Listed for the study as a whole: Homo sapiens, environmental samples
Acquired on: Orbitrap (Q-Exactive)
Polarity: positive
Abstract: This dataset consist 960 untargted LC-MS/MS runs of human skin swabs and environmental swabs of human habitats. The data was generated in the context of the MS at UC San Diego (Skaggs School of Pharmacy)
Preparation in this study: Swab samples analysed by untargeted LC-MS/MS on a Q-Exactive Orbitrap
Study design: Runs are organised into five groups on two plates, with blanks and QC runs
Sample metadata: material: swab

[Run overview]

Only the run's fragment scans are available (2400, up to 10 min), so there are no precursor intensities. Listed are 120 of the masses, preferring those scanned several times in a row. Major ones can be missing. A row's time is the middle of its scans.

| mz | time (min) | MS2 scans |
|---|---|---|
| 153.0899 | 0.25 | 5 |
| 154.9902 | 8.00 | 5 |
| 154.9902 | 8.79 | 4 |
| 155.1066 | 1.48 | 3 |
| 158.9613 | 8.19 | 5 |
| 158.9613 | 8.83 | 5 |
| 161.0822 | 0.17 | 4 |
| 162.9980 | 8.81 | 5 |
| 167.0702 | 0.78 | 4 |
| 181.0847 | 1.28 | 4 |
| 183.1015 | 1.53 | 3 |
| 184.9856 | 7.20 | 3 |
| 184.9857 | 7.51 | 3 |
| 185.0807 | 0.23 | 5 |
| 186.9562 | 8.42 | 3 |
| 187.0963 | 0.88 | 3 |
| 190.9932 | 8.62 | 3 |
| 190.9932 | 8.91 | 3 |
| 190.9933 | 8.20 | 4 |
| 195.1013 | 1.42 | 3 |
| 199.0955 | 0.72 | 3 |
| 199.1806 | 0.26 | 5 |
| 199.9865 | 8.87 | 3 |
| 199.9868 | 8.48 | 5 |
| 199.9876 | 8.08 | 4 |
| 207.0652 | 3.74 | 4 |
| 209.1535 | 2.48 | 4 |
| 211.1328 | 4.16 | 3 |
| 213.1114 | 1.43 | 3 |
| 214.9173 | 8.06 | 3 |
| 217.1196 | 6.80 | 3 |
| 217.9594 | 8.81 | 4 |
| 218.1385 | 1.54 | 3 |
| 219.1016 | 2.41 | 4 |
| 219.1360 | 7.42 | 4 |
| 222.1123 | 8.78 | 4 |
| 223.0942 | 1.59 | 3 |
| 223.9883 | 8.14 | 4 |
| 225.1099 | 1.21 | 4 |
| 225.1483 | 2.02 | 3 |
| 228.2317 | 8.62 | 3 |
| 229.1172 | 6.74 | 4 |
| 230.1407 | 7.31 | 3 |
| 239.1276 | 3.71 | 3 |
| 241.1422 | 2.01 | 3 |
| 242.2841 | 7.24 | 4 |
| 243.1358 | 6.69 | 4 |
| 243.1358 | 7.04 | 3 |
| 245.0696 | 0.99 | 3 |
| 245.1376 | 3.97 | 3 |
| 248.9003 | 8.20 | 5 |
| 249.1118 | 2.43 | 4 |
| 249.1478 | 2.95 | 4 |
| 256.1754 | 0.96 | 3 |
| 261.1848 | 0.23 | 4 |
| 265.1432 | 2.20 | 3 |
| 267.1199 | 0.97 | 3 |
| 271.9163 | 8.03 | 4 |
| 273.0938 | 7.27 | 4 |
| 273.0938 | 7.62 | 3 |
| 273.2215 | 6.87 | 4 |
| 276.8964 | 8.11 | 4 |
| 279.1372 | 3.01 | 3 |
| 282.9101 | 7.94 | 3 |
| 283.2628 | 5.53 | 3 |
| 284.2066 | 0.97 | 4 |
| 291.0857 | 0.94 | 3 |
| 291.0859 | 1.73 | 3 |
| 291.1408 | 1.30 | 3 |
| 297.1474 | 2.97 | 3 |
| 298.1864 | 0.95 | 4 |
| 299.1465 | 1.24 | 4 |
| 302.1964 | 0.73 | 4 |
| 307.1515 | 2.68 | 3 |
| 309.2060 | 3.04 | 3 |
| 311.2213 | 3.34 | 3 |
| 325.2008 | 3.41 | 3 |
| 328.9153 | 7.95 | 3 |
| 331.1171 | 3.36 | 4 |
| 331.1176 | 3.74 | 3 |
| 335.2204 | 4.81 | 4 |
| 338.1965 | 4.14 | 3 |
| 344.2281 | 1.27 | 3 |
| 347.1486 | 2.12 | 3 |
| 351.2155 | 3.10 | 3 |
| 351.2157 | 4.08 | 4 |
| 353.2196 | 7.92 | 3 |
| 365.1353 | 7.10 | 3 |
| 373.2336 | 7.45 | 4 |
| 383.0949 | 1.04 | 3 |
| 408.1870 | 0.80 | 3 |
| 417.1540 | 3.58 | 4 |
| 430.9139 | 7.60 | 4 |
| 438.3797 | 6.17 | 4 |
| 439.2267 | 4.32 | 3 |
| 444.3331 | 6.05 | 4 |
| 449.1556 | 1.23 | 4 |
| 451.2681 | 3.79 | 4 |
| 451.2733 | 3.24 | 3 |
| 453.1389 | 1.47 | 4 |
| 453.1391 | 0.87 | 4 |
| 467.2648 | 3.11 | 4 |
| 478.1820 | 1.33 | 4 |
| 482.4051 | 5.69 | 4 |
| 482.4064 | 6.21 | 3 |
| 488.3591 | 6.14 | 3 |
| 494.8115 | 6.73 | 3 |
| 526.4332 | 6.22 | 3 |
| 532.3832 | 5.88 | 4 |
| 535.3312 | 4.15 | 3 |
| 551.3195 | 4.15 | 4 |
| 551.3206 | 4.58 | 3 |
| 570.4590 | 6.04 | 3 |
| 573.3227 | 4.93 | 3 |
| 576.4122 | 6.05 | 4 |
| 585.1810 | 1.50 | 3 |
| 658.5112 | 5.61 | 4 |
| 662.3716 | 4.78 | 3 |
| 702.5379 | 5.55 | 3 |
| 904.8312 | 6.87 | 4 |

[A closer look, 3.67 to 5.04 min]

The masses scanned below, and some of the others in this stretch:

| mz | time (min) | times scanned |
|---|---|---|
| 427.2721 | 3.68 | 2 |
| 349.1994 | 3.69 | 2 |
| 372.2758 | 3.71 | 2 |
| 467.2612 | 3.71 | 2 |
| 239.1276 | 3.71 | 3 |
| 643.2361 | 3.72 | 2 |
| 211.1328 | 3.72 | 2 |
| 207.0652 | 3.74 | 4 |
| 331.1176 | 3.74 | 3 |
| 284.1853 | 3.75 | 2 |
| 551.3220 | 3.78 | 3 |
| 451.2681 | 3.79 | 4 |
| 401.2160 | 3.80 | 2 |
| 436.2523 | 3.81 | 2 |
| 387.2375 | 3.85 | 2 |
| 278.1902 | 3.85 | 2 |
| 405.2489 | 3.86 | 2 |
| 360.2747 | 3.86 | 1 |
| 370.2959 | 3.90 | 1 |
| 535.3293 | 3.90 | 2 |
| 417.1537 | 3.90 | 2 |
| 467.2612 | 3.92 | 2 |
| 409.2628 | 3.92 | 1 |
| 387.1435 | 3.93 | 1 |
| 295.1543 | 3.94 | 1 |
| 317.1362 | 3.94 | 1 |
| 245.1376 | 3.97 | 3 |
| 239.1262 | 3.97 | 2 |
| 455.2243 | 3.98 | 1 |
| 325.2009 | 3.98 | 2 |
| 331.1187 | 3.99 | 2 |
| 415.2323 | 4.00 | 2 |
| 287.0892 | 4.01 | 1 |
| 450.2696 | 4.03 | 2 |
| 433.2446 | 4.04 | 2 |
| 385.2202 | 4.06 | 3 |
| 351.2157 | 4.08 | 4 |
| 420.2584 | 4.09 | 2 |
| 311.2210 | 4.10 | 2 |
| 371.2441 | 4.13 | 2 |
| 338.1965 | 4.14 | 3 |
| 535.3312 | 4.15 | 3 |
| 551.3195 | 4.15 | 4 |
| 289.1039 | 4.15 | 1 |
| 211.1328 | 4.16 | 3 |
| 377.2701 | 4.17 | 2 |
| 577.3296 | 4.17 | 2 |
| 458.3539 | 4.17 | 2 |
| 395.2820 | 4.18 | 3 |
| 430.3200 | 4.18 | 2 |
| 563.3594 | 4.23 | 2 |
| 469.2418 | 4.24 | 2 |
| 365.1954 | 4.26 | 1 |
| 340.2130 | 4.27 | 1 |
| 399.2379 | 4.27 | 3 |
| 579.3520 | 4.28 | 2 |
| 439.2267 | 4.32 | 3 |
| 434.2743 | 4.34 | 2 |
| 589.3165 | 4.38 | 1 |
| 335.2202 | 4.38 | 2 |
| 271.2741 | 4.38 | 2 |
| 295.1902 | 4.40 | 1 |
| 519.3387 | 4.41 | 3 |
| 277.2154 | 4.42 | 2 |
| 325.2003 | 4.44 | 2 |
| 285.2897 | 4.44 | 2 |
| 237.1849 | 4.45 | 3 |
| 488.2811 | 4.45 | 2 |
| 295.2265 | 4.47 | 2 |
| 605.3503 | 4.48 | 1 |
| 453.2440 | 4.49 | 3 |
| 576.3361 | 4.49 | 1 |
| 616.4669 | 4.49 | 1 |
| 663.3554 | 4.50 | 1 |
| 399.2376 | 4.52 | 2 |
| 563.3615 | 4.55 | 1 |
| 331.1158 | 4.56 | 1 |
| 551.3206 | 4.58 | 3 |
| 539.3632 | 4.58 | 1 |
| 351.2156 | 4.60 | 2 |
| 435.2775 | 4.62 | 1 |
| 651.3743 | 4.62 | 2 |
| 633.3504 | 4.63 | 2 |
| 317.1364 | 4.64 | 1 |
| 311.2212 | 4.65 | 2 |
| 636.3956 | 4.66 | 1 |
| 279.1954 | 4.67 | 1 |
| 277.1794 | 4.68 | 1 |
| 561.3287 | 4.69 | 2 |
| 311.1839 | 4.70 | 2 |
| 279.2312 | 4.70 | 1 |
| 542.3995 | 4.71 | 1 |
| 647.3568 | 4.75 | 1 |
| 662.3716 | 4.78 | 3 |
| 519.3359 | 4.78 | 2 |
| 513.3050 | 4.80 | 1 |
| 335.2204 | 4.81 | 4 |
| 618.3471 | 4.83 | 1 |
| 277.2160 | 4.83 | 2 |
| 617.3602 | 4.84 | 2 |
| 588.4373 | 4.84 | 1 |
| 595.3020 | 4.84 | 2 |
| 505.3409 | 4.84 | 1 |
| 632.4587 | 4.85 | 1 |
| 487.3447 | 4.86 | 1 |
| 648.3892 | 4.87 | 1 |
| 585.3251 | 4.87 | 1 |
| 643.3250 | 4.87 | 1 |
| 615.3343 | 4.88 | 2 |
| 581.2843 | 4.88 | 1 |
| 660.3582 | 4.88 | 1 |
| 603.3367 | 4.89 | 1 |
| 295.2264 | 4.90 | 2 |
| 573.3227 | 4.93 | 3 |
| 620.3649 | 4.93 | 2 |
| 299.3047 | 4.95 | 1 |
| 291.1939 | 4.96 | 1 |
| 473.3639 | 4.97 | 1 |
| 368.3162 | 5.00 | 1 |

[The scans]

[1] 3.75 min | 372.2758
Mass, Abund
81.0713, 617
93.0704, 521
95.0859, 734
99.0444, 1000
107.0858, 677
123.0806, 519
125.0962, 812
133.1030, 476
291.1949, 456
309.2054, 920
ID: Tentative composition C20H38NO5+. A better scan would help confirm this. Confidence 0.65.

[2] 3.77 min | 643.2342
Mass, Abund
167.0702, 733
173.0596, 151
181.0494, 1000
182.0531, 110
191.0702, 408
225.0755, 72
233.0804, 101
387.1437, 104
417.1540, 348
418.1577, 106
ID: Formula candidates: C28H39N2O15+ 0.30.

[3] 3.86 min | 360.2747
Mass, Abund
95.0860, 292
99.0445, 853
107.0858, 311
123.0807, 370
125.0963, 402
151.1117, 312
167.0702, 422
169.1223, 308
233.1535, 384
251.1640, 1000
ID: Tentative composition C19H38NO5+. The call may need more than this one scan. Confidence 0.59.

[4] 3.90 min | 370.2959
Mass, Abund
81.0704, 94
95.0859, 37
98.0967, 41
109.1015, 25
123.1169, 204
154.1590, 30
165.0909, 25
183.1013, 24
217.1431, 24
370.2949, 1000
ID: Tentative composition C21H40NO4+. Confidence 0.79.

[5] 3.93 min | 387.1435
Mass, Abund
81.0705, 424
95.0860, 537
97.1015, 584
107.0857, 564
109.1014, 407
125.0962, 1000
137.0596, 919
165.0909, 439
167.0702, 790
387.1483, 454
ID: Tentative composition C21H23O7+. A better scan would help confirm this. Confidence 0.71.

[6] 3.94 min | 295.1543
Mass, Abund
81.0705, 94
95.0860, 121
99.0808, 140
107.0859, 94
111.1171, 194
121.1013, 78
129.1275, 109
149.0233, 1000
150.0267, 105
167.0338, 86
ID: [M+H]+ of C16H22O5; probably Mono(2-ethyl-5-hydroxyhexyl)phthalate, CCC(CCC(C)O)COC(=O)c1ccccc1C(=O)O or a near isomer. Confidence 0.74.
Ranked candidates for C16H22O5 [M+H]+: Mono(2-ethyl-5-hydroxyhexyl)phthalate, CCC(CCC(C)O)COC(=O)c1ccccc1C(=O)O 42%; none of these 58%

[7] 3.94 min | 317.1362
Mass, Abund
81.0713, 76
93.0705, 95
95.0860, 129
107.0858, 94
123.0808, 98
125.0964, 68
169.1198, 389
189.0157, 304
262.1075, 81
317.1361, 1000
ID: Appears at about the same time as scan 6, and the two masses fit one molecule, C16H22O5, as [M+H]+ there and [M+Na]+ here. [M+Na]+ of C16H22O5; probably Mono(2-ethyl-5-hydroxyhexyl)phthalate, CCC(CCC(C)O)COC(=O)c1ccccc1C(=O)O or a near isomer. Confidence 0.75.
Ranked candidates for C16H22O5 [M+Na]+: Mono(2-ethyl-5-hydroxyhexyl)phthalate, CCC(CCC(C)O)COC(=O)c1ccccc1C(=O)O 32%; none of these 68%

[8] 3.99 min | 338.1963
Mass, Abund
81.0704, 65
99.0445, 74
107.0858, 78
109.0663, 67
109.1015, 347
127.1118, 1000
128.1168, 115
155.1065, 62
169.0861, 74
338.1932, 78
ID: Tentative composition C18H28NO5+. The call may need more than this one scan. Confidence 0.63.

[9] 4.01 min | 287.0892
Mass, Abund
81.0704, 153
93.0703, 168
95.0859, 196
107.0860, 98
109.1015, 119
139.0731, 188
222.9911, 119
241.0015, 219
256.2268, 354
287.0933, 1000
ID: Fragments with one fitting formula: 109.1015 C8H13+, 107.0860 C8H11+, 95.0859 C7H11+, 93.0703 C7H9+, 81.0704 C6H9+.

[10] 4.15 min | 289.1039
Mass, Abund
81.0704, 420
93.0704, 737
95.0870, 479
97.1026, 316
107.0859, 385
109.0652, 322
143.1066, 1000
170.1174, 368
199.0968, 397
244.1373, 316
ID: Fragments with one fitting formula: 170.1174 C9H16NO2+, 143.1066 C8H15O2+, 107.0859 C8H11+, 93.0704 C7H9+, 81.0704 C6H9+.

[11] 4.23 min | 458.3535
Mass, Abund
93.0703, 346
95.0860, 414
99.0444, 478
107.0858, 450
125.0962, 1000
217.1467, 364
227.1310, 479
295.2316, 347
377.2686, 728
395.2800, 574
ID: Fragments with one fitting formula: 107.0858 C8H11+, 99.0444 C5H7O2+, 95.0860 C7H11+, 93.0703 C7H9+.

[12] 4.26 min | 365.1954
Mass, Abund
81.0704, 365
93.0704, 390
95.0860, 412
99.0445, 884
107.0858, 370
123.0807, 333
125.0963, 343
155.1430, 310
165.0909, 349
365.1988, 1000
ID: Fragments with one fitting formula: 107.0858 C8H11+, 99.0445 C5H7O2+, 95.0860 C7H11+, 93.0704 C7H9+, 81.0704 C6H9+. Formula candidates: C20H29O6+ 0.81. The first would be C20H28O6 as [M+H]+.

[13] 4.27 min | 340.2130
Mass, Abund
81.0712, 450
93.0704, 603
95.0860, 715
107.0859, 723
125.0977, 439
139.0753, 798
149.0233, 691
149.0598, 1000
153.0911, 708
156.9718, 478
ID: Tentative composition C18H30NO5+. Confidence 0.68.

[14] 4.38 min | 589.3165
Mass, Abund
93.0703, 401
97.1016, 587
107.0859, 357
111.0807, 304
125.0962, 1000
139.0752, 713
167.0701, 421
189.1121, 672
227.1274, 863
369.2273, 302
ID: Fragments with one fitting formula: 111.0807 C7H11O+, 107.0859 C8H11+, 97.1016 C7H13+, 93.0703 C7H9+. Formula candidates: C36H45O7+ 0.52.

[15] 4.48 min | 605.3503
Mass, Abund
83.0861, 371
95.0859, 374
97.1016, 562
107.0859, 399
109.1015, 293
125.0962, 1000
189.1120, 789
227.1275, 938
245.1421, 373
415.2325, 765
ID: Ion C30H53O12+, likely [M+H]+ of C30H52O12; structure open. Confidence 0.81.

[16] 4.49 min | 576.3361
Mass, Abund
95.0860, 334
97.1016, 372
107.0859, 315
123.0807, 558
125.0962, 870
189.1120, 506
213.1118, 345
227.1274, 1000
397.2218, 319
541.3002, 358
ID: Precursor loses H2O + NH3 to 541.3002. Fragments with one fitting formula: 107.0859 C8H11+, 97.1016 C7H13+, 95.0860 C7H11+. Formula candidates: C28H50NO11+ 0.29.

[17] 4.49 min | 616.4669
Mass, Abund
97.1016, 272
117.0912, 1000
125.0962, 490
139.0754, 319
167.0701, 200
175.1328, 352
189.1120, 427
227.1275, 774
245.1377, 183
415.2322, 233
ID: Fragments with one fitting formula: 117.0912 C6H13O2+, 97.1016 C7H13+.

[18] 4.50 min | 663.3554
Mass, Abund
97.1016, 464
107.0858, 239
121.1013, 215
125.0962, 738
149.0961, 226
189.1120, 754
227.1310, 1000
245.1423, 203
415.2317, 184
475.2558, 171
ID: Ion C32H55O14+, likely [M+H]+ of C32H54O14; structure open. Confidence 0.89.

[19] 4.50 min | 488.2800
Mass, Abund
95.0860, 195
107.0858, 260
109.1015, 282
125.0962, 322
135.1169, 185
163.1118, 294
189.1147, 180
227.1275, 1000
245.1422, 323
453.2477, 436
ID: Fragments with one fitting formula: 163.1118 C11H15O+, 135.1169 C10H15+, 109.1015 C8H13+, 107.0858 C8H11+, 95.0860 C7H11+.

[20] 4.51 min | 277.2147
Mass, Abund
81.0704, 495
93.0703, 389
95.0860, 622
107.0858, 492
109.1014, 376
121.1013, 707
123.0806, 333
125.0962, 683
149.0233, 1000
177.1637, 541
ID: Tentative composition C18H29O2+. A better scan would help confirm this. Confidence 0.78.

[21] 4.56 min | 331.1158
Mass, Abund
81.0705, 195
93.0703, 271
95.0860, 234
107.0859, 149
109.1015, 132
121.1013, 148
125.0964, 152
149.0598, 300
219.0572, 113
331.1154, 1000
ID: Fragments with one fitting formula: 109.1015 C8H13+, 107.0859 C8H11+, 95.0860 C7H11+, 93.0703 C7H9+, 81.0705 C6H9+.

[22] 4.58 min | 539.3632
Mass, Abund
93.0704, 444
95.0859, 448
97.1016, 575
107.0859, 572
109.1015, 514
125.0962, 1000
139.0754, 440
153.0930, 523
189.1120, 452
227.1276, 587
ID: Fragments with one fitting formula: 109.1015 C8H13+, 107.0859 C8H11+, 97.1016 C7H13+, 95.0859 C7H11+, 93.0704 C7H9+.

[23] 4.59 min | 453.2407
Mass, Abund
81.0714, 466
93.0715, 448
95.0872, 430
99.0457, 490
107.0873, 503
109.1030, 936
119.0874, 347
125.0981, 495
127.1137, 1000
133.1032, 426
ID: No annotation.

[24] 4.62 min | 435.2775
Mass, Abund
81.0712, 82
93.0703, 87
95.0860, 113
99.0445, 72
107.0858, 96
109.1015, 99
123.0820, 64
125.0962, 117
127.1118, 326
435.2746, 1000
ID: Fragments with one fitting formula: 127.1118 C8H15O+, 109.1015 C8H13+, 107.0858 C8H11+, 95.0860 C7H11+, 93.0703 C7H9+.

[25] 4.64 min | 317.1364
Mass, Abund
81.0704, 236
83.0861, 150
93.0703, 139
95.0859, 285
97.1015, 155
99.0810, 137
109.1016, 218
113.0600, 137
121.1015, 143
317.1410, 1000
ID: Fragments with one fitting formula: 109.1016 C8H13+, 97.1015 C7H13+, 95.0859 C7H11+, 83.0861 C6H11+, 81.0704 C6H9+. Formula candidates: C11H26O8P+ 0.10.

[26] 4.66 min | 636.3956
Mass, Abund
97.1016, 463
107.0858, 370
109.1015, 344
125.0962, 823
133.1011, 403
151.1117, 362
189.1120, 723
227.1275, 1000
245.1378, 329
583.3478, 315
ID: Tentative composition C31H58NO12+.

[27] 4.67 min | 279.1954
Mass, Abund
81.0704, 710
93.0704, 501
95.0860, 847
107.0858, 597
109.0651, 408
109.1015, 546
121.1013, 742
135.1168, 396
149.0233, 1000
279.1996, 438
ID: Ion C17H27O3+, likely [M+H]+ of C17H26O3; structure open. Confidence 0.84.

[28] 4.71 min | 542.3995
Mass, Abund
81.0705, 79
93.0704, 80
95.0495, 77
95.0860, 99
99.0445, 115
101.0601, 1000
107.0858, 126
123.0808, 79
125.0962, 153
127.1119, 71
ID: Fragments with one fitting formula: 107.0858 C8H11+, 101.0601 C5H9O2+, 99.0445 C5H7O2+, 95.0860 C7H11+, 93.0704 C7H9+. Formula candidates: C37H52NO2+ 0.66.

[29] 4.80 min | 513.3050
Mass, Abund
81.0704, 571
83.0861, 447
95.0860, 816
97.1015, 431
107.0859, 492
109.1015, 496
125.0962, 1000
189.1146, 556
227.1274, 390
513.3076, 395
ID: Fragments with one fitting formula: 109.1015 C8H13+, 107.0859 C8H11+, 95.0860 C7H11+, 83.0861 C6H11+, 81.0704 C6H9+.

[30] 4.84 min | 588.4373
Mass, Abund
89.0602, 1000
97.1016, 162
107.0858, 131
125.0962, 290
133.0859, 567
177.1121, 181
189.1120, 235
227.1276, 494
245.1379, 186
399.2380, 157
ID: Fragments with one fitting formula: 133.0859 C6H13O3+, 107.0858 C8H11+, 97.1016 C7H13+, 89.0602 C4H9O2+. Often a marker: 133.0859 (polyethylene glycol unit), 89.0602 (polyethylene glycol unit); isomers are possible.

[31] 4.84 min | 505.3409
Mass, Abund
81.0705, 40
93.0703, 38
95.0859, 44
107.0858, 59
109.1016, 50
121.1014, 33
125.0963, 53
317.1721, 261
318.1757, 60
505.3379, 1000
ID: Fragments with one fitting formula: 109.1016 C8H13+, 107.0858 C8H11+, 95.0859 C7H11+, 93.0703 C7H9+, 81.0705 C6H9+.

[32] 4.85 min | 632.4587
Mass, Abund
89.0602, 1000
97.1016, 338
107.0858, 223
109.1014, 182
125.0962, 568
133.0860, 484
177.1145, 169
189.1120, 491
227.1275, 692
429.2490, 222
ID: Ion C30H66NO12+, likely [M+NH4]+ of C30H62O12; structure open. A better scan would help confirm this. Confidence 0.72.
Ranked candidates for C30H62O12 [M+NH4]+: CCCCCCCCOCCOCCOCCOCCOCCOCCOCCOCCOCCOCCOCCO 27%; none of these 73%

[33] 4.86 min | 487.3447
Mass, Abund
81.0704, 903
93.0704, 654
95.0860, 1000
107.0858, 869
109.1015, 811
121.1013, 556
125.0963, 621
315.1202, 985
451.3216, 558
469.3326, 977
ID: Fragments with one fitting formula: 109.1015 C8H13+, 107.0858 C8H11+, 95.0860 C7H11+, 93.0704 C7H9+, 81.0704 C6H9+.

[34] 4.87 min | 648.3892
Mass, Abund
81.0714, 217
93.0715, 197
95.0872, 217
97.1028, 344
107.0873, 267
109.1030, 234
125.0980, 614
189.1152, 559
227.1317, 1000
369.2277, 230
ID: Not annotated.

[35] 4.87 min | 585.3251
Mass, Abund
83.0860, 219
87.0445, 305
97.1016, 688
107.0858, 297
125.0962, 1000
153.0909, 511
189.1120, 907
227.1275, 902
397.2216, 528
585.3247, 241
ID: Tentative composition C30H49O11+.

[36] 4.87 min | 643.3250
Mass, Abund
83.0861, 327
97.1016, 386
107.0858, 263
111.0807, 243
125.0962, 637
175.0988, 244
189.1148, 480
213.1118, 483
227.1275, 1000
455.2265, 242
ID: Fragments with one fitting formula: 111.0807 C7H11O+, 107.0858 C8H11+, 97.1016 C7H13+, 83.0861 C6H11+.

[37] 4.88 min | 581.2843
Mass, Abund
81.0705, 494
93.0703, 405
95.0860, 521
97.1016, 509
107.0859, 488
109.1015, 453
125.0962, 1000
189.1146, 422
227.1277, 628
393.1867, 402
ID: Fragments with one fitting formula: 109.1015 C8H13+, 107.0859 C8H11+, 97.1016 C7H13+, 95.0860 C7H11+, 81.0705 C6H9+.

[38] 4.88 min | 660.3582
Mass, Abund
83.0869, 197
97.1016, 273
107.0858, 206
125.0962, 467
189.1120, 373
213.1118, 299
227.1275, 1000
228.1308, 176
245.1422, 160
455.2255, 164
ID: Tentative composition C32H54NO13+. The call may need more than this one scan. Confidence 0.60.

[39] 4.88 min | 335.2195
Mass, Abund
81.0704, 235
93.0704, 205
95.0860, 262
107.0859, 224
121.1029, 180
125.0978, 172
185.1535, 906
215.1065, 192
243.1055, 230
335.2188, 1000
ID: Ion C18H32NaO4+, likely [M+Na]+ of C18H32O4; structure open. A better scan would help confirm this. Confidence 0.74.

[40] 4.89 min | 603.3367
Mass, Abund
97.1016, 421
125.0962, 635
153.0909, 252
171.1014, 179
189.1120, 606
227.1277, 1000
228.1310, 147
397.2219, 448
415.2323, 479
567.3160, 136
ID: Precursor loses 2 H2O to 567.3160. Tentative composition C30H51O12+.

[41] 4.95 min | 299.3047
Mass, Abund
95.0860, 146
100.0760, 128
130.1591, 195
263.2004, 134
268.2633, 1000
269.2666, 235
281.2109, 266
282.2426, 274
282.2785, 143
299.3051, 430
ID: Precursor loses NH3 to 282.2785, CH5N to 268.2633. [M+H]+ of C18H38N2O; a weak lead is N-(4-aminobutyl)tetradecanamide, CCCCCCCCCCCCCC(=O)NCCCCN or something close to it. A better scan would help confirm this. Confidence 0.55.

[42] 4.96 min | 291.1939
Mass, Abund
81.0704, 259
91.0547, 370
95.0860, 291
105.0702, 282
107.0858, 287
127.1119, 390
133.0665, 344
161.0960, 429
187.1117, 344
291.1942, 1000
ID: Ion C18H27O3+, likely [M+H]+ of C18H26O3; structure open. A better scan would help confirm this. Confidence 0.75.

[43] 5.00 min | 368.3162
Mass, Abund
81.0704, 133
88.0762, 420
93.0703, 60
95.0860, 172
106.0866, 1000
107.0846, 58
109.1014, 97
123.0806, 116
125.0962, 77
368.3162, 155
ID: A weak lead: FA 18:2 amide of diethanolamine, C22H41NO3, [M+H]+. Confidence 0.65.

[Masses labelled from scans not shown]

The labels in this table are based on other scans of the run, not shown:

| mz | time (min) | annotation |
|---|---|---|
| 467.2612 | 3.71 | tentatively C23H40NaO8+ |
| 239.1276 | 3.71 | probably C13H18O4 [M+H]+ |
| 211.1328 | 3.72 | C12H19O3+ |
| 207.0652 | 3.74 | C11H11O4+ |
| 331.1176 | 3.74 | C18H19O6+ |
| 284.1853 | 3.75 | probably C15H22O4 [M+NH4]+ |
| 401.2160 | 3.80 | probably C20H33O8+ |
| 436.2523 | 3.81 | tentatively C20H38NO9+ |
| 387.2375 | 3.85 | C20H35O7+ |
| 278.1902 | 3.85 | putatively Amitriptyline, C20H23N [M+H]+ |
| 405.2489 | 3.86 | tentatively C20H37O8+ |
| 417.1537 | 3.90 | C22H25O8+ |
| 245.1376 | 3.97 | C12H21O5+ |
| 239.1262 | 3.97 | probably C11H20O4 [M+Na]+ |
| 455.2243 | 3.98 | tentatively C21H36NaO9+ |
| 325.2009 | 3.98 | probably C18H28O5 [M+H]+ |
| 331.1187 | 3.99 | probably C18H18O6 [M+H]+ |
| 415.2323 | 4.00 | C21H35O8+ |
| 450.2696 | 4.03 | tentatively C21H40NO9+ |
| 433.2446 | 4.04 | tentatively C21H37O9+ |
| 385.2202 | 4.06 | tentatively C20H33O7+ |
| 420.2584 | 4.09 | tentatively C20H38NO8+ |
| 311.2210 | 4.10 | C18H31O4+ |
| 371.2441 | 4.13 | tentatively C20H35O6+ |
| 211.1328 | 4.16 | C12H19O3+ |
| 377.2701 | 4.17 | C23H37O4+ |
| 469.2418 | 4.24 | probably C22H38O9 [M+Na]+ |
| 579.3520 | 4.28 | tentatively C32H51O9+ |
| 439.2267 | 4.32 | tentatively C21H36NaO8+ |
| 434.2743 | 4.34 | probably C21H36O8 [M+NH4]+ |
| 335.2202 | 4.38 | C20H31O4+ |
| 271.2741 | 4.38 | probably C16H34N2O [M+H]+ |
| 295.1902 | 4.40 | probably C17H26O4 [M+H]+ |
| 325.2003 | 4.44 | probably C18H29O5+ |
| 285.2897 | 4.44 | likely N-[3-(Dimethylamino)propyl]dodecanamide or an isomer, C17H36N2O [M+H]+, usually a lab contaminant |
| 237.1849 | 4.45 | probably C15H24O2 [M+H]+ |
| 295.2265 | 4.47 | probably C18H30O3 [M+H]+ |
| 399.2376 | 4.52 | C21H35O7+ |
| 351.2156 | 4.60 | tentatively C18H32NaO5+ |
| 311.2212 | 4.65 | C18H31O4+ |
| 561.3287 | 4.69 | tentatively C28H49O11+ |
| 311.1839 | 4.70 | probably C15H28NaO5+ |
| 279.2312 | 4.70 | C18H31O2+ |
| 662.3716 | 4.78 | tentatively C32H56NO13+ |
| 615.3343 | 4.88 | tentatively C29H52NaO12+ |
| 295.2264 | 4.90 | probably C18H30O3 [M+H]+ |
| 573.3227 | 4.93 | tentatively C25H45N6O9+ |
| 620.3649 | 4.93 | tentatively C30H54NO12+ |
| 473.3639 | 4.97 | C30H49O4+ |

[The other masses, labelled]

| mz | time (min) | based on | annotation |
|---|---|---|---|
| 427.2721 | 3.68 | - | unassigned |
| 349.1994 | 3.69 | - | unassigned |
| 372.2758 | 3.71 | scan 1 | tentatively C20H38NO5+ |
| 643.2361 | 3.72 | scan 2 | unassigned |
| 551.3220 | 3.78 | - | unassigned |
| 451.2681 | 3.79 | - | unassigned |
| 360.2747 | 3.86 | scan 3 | tentatively C19H38NO5+ |
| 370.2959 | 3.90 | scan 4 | tentatively C21H40NO4+ |
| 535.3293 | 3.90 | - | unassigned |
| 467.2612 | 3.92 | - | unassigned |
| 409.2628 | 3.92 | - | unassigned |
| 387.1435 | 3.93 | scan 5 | tentatively C21H23O7+ |
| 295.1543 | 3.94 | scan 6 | likely Mono(2-ethyl-5-hydroxyhexyl)phthalate or an isomer, C16H22O5 [M+H]+, usually a lab contaminant |
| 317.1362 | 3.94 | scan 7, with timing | probably [M+Na]+ of the molecule that gives 295.1543 (likely Mono(2-ethyl-5-hydroxyhexyl)phthalate or an isomer), usually a lab contaminant |
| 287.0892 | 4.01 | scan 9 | unassigned |
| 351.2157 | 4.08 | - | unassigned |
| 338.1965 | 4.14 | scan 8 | tentatively C18H28NO5+ |
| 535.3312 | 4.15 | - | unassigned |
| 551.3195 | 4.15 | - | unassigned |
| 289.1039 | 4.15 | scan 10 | unassigned |
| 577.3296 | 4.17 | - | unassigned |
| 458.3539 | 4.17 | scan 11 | unassigned |
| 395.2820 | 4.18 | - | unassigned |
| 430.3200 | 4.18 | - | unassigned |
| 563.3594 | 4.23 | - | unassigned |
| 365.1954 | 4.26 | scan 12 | unassigned |
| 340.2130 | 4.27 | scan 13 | tentatively C18H30NO5+ |
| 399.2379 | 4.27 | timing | probably [M+H-H2O]+ of the molecule that gives 434.2743 (C21H36O8) |
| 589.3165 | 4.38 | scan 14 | unassigned |
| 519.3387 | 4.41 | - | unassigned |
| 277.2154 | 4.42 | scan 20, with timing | probably [M+H-H2O]+ of the molecule that gives 295.2265 (C18H30O3) |
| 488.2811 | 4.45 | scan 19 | unassigned |
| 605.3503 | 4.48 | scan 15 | probably C30H52O12 [M+H]+ |
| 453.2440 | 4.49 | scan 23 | unassigned |
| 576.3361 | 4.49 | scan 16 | unassigned |
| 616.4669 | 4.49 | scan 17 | unassigned |
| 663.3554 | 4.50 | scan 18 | probably C32H54O14 [M+H]+ |
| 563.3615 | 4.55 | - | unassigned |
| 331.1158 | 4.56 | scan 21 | unassigned |
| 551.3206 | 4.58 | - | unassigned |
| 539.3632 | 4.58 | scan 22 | unassigned |
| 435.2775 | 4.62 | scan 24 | unassigned |
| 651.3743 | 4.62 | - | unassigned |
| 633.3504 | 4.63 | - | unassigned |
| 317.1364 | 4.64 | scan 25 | unassigned |
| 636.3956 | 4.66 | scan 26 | tentatively C31H58NO12+ |
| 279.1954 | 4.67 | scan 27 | probably C17H26O3 [M+H]+ |
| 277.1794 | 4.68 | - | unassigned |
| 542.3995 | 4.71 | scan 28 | unassigned |
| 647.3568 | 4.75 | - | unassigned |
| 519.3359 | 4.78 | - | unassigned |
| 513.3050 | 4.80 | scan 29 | unassigned |
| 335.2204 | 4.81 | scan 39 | probably C18H32O4 [M+Na]+ |
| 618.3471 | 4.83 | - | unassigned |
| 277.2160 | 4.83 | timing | probably [M+H-H2O]+ of the molecule that gives 295.2264 (C18H30O3) |
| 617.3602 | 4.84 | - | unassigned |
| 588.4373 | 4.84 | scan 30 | unassigned |
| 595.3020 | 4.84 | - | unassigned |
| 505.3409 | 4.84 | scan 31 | unassigned |
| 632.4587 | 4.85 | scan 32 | probably C30H62O12 [M+NH4]+ |
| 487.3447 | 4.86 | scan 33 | unassigned |
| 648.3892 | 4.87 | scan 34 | unassigned |
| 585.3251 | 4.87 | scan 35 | tentatively C30H49O11+ |
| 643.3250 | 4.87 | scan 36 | unassigned |
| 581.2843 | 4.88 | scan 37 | unassigned |
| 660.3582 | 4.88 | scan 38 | tentatively C32H54NO13+ |
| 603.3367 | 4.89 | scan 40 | tentatively C30H51O12+ |
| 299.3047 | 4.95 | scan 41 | tentatively N-(4-aminobutyl)tetradecanamide or an isomer, C18H38N2O [M+H]+ |
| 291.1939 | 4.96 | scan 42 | probably C18H26O3 [M+H]+ |
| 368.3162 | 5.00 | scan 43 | tentatively FA 18:2 amide of diethanolamine, C22H41NO3 [M+H]+, usually a lab contaminant |

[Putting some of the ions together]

- At 3.94 min, 2 masses probably come from one molecule, likely Mono(2-ethyl-5-hydroxyhexyl)phthalate or an isomer (C16H22O5), usually a lab contaminant: 295.1543 [M+H]+ and 317.1362 [M+Na]+.
- At 4.34 min, 2 masses probably come from one molecule, C21H36O8: 434.2743 [M+NH4]+ and 399.2379 [M+H-H2O]+.
- At 4.47 min, 2 masses probably come from one molecule, C18H30O3: 295.2265 [M+H]+ and 277.2154 [M+H-H2O]+.
- At 4.90 min, 2 masses probably come from one molecule, C18H30O3: 295.2264 [M+H]+ and 277.2160 [M+H-H2O]+.